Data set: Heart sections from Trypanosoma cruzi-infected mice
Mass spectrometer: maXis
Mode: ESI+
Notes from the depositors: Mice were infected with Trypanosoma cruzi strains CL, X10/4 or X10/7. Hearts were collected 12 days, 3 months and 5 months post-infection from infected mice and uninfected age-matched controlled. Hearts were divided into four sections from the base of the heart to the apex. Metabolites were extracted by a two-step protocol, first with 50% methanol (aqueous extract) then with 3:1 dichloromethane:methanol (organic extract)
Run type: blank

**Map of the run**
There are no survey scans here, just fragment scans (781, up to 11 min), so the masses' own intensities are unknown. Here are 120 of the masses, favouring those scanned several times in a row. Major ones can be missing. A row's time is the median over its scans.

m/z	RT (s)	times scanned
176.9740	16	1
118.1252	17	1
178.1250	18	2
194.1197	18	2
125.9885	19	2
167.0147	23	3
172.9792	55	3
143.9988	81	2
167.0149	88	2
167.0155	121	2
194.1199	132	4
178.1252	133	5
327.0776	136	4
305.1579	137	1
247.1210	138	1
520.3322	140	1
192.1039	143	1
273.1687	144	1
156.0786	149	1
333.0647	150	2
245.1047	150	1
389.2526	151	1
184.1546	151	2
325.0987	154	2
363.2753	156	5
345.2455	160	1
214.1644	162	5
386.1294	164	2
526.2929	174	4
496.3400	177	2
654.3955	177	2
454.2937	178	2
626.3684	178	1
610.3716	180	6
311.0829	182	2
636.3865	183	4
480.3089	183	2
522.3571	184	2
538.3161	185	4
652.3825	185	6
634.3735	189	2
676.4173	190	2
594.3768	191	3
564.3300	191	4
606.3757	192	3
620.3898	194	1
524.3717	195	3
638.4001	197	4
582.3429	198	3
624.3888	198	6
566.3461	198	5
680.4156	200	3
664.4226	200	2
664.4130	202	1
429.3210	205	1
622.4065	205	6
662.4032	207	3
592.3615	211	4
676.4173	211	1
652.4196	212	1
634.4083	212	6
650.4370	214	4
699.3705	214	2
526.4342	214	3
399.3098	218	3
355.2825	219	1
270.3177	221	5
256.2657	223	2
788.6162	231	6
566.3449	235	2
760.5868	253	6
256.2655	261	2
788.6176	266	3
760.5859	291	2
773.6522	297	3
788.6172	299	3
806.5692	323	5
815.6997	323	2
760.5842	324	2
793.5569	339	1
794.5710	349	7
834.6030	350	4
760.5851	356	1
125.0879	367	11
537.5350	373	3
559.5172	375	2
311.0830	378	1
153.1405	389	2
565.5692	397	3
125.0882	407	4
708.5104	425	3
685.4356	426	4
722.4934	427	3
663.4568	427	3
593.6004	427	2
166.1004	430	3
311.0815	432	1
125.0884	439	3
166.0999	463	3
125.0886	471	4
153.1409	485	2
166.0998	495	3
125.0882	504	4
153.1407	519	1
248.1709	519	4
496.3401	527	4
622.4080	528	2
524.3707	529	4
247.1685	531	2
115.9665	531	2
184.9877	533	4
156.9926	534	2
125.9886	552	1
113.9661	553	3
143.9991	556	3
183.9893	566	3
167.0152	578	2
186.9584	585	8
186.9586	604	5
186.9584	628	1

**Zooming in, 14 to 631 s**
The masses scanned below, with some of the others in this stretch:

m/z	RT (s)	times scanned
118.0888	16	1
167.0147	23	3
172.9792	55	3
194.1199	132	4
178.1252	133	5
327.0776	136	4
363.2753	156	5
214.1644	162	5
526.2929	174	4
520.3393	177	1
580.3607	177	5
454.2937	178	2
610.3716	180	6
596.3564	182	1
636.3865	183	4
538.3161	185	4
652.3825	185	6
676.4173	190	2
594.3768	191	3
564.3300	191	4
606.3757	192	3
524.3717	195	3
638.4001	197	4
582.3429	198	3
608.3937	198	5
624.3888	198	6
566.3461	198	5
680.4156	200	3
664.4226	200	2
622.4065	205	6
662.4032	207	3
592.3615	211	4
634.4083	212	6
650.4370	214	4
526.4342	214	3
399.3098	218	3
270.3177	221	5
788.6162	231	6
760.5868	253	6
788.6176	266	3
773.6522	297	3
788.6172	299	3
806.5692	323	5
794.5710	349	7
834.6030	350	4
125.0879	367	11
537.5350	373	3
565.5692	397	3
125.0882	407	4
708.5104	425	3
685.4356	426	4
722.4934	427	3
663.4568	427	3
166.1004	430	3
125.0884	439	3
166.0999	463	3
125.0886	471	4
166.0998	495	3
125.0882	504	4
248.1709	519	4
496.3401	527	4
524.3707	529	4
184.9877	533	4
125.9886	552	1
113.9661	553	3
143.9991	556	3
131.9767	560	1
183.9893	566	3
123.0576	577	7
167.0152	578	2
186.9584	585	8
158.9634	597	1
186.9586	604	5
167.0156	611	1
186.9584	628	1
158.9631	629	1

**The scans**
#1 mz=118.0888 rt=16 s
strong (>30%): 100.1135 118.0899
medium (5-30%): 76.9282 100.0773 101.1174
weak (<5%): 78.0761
Fragments with one fitting formula: 100.0773 C5H10NO+.

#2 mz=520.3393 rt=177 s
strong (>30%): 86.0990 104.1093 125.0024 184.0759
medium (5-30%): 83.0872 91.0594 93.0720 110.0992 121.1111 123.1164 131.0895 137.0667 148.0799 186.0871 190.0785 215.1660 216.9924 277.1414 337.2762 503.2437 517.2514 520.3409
C26H51NO7P+; most likely C26H50NO7P as [M+H]+. No structure assigned. (p = 0.80).
Annotated peaks: 83.0872 C6H11+; 123.1164 C9H15+; 184.0759 C12H10NO+; 215.1660 C12H23O3+; 277.1414 C16H21O4+; 337.2762 C21H37O3+ loss of C5H14NO4P; 520.3409 C26H51NO7P+ (precursor)

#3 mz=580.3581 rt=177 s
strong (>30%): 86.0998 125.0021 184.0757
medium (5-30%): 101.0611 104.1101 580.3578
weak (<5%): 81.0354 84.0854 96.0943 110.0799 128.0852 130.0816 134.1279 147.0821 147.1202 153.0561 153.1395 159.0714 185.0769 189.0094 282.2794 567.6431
C28H55NO9P+; most likely C28H54NO9P as [M+H]+. No structure assigned. (p = 0.89). Class: Glycerophospholipids.
Annotated peaks: 101.0611 C5H9O2+; 184.0757 C12H10NO+; 580.3578 C28H55NO9P+ (precursor)

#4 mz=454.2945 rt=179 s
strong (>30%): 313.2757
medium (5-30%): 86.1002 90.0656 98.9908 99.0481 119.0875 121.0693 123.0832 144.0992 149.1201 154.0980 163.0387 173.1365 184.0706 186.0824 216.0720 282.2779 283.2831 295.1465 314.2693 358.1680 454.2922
Best ion formula, uncertain: C21H45NO7P+. (p = 0.62).
Annotated peaks: 163.0387 C9H7O3+; 282.2779 C18H36NO+ loss of C3H9O6P; 313.2757 C19H37O3+ loss of C2H8NO4P; 314.2693 C18H36NO3+ loss of C3H9O4P; 454.2922 C21H45NO7P+ (precursor)

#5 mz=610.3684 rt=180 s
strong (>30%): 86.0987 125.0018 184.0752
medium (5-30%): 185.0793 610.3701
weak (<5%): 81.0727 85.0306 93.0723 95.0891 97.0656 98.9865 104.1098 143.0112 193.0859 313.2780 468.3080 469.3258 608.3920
A weak lead: PC 21:1;O2, C29H56NO10P, [M+H]+. (p = 0.93)

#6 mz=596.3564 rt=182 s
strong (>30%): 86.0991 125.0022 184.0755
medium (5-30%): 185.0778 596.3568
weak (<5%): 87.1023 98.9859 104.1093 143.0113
Probably PC 20:1;O2, C28H54NO10P, as [M+H]+. (p = 0.78).
Annotated peaks: 98.9859 H4O4P+; 184.0755 C12H10NO+; 596.3568 C28H55NO10P+ (precursor)

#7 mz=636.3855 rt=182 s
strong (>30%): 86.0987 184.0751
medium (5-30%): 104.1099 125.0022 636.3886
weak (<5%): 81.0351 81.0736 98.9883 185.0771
Best ion formula, uncertain: C31H59NO10P+.

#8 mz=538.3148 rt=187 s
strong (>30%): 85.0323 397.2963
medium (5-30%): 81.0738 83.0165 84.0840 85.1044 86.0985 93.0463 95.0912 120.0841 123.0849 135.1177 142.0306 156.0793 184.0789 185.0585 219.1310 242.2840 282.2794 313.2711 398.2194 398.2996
Best ion formula, uncertain: C25H49NO9P+. (p = 0.74).
Annotated peaks: 135.1177 C10H15+; 242.2840 C16H36N+; 282.2794 C18H36NO+; 313.2711 C19H37O3+; 397.2963 C23H41O5+ loss of C2H8NO4P

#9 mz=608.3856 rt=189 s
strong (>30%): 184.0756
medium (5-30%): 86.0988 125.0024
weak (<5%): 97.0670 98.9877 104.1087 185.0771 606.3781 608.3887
C30H59NO9P+; most likely C30H58NO9P as [M+H]+. No structure assigned. (p = 0.79). Class: Glycerophospholipids.
Annotated peaks: 104.1087 C5H14NO+; 184.0756 C12H10NO+; 608.3887 C30H59NO9P+ (precursor)

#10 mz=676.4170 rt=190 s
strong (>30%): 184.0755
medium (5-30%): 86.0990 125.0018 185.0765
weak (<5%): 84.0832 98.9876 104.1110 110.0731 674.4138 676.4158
A weak lead: PC 26:3;O2, C34H62NO10P, [M+H]+. (p = 0.65).
Annotated peaks: 184.0755 C12H10NO+

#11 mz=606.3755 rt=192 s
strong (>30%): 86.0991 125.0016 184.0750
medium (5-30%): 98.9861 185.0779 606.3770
A weak lead: PC 22:2;O, C30H56NO9P, [M+H]+. (p = 0.55)

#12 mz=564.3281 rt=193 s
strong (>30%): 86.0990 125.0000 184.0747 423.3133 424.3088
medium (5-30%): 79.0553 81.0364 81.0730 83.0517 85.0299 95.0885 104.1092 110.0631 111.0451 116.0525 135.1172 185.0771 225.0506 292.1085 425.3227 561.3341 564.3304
Best ion formula, uncertain: C27H51NO9P+. This scan alone may not settle the call. (p = 0.75).
Annotated peaks: 79.0553 C6H7+; 85.0299 C4H5O2+; 111.0451 C6H7O2+; 135.1172 C10H15+; 225.0506 C7H14O6P+; 292.1085 C15H19NO3P+; 423.3133 C25H43O5+ loss of C2H8NO4P; 424.3088 C24H42NO5+ loss of C3H9O4P; 564.3304 C27H51NO9P+ (precursor)

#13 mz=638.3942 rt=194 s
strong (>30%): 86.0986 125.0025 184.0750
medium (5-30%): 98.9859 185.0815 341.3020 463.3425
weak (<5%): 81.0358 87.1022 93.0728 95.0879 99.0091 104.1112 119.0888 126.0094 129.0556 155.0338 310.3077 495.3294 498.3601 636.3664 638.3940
Best ion formula, uncertain: C31H59NO10P+.

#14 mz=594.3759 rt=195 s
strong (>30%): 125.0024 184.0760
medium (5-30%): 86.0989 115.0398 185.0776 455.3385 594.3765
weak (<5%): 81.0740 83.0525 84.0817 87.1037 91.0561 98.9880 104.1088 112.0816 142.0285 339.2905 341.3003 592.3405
A weak lead: PC 21:1;O, C29H56NO9P, [M+H]+. (p = 0.51).
Annotated peaks: 115.0398 C5H7O3+; 184.0760 C12H10NO+; 455.3385 C26H47O6+ loss of C3H10NO3P; 594.3765 C29H57NO9P+ (precursor)

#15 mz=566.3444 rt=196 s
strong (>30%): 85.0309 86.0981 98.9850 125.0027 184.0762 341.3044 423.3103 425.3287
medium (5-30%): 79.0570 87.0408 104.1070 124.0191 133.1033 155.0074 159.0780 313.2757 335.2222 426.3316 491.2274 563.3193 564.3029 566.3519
Best ion formula, uncertain: C27H53NO9P+. This scan alone may not settle the call. (p = 0.90).
Annotated peaks: 86.0981 C5H12N+; 98.9850 H4O4P+; 104.1070 C5H14NO+; 184.0762 C12H10NO+; 313.2757 C19H37O3+; 341.3044 C21H41O3+; 423.3103 C25H43O5+; 425.3287 C25H45O5+ loss of C2H8NO4P; 566.3519 C27H53NO9P+ (precursor)

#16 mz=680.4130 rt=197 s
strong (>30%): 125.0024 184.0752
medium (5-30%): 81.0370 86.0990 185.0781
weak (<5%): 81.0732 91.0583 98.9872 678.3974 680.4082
Best ion formula, uncertain: C33H63NO11P+.

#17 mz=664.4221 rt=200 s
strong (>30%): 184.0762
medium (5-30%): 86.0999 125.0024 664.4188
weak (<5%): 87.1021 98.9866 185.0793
Best ion formula, uncertain: C33H63NO10P+.
Annotated peaks: 184.0762 C12H10NO+; 664.4188 C33H63NO10P+ (precursor)

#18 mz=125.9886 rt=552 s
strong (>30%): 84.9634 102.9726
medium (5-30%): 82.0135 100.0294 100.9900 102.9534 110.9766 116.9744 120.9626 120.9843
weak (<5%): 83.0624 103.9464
Reads as iron adduct ion (FeC3H6N2+). This scan alone may not settle the call. (p = 0.87)

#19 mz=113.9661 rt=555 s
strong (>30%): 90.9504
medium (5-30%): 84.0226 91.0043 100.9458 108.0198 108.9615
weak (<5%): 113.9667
Reads as inorganic or metal-containing ion. This scan alone may not settle the call. (p = 0.71)

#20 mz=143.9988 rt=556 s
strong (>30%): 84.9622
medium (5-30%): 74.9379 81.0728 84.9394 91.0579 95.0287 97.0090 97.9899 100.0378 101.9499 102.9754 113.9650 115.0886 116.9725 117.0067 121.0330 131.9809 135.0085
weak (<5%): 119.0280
Reads as inorganic or metal-containing ion. This scan alone may not settle the call. (p = 0.58)

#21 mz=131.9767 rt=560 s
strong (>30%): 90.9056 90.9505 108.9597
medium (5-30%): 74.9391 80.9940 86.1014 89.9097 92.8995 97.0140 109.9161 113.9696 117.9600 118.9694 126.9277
Reads as inorganic or metal-containing ion. (p = 0.80)

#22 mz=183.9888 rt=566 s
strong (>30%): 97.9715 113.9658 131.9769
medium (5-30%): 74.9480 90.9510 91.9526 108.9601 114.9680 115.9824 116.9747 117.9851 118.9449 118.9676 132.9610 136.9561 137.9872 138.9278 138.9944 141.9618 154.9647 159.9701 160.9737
Reads as inorganic or metal-containing ion. This scan alone may not settle the call. (p = 0.78)

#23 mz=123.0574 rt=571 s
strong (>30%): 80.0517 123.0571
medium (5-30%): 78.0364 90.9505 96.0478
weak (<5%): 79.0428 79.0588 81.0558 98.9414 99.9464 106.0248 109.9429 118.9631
Losses from the precursor: HNCO to 80.0517, CH3NO to 78.0364.

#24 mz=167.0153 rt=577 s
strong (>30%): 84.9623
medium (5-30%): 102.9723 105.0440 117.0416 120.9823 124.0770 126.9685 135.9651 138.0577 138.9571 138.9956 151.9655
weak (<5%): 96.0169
Reads as inorganic or metal-containing ion. This scan alone may not settle the call. (p = 0.72)

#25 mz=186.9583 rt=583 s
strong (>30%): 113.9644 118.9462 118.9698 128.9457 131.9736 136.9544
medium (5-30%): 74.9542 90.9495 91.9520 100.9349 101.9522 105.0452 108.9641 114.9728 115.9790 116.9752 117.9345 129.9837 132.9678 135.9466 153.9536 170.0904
Reads as inorganic or metal-containing ion. (p = 0.80)

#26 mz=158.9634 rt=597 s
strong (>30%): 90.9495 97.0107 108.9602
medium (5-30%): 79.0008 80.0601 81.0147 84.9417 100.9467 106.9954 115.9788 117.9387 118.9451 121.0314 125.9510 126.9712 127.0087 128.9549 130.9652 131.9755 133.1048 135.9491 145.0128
Reads as salt cluster ion. This scan alone may not settle the call. (p = 0.77)

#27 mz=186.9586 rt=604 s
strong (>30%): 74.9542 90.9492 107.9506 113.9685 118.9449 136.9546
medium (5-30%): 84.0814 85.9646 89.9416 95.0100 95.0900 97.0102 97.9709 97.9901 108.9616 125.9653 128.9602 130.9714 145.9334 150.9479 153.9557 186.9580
Reads as inorganic or metal-containing ion. This scan alone may not settle the call. (p = 0.78)

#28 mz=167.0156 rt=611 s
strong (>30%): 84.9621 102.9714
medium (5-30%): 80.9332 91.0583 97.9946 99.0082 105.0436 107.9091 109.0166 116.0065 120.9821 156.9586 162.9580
Reads as inorganic or metal-containing ion. This scan alone may not settle the call. (p = 0.70)

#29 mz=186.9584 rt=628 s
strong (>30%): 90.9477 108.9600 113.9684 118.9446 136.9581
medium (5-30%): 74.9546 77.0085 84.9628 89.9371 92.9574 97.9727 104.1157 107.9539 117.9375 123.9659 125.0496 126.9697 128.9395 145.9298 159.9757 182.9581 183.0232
Reads as inorganic or metal-containing ion. This scan alone may not settle the call. (p = 0.77)

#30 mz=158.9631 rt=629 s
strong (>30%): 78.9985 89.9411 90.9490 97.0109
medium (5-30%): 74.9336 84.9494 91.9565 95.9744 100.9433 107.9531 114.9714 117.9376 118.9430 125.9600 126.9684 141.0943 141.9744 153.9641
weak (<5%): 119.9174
Reads as salt cluster ion. This scan alone may not settle the call. (p = 0.69)

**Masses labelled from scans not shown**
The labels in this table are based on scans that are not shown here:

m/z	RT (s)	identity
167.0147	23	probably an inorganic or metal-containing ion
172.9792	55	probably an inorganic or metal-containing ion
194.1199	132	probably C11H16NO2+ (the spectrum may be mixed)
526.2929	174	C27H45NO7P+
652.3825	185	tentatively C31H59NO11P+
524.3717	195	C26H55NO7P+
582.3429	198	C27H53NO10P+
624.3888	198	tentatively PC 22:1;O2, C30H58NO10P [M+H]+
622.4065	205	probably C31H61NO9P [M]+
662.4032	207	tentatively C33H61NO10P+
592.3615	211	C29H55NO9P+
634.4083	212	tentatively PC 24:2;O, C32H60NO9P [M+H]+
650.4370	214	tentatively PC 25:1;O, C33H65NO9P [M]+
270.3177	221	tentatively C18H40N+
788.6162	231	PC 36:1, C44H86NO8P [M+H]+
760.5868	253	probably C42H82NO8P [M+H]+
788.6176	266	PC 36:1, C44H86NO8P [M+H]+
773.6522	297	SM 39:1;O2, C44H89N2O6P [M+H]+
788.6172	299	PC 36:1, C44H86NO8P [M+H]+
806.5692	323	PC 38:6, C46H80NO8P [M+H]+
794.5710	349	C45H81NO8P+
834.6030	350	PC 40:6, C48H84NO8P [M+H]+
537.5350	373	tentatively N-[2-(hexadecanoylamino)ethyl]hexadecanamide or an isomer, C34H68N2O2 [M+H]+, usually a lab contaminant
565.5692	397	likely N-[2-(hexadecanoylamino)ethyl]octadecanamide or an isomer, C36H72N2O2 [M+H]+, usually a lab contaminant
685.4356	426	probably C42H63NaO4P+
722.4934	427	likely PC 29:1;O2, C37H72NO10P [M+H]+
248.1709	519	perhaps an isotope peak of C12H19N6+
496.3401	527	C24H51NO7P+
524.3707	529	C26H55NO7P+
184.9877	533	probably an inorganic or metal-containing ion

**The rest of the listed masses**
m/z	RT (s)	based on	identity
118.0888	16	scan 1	unknown
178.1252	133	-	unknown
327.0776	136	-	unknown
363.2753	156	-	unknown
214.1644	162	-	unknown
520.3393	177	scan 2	probably C26H50NO7P [M+H]+
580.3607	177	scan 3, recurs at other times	probably C28H54NO9P [M+H]+ (perhaps background, or a peak's tail)
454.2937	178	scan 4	tentatively C21H45NO7P+
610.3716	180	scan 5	tentatively PC 21:1;O2, C29H56NO10P [M+H]+
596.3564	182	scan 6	likely PC 20:1;O2, C28H54NO10P [M+H]+
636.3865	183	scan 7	tentatively C31H59NO10P+
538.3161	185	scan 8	tentatively C25H49NO9P+
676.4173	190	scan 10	tentatively PC 26:3;O2, C34H62NO10P [M+H]+
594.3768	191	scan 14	tentatively PC 21:1;O, C29H56NO9P [M+H]+
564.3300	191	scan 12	tentatively C27H51NO9P+
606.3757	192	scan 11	tentatively PC 22:2;O, C30H56NO9P [M+H]+
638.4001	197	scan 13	perhaps an isotope peak of C31H59NO10P+
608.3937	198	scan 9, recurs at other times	probably C30H58NO9P [M+H]+ (perhaps background, or a peak's tail)
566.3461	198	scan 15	tentatively C27H53NO9P+
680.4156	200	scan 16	tentatively C33H63NO11P+
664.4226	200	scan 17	tentatively C33H63NO10P+
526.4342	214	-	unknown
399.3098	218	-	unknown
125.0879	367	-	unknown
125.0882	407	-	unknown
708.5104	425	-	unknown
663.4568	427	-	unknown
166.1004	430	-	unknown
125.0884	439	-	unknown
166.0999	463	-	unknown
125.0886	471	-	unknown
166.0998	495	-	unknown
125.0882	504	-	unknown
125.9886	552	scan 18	probably an iron adduct ion
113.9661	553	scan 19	probably an inorganic or metal-containing ion
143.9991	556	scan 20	probably an inorganic or metal-containing ion
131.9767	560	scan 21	probably an inorganic or metal-containing ion
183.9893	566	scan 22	probably an inorganic or metal-containing ion
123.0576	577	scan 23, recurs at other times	unknown (perhaps background, or a peak's tail)
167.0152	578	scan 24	probably an inorganic or metal-containing ion
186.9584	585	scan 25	probably an inorganic or metal-containing ion
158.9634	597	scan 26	probably a salt cluster ion
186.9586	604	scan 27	probably an inorganic or metal-containing ion
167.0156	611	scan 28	probably an inorganic or metal-containing ion
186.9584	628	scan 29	probably an inorganic or metal-containing ion
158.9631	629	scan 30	probably a salt cluster ion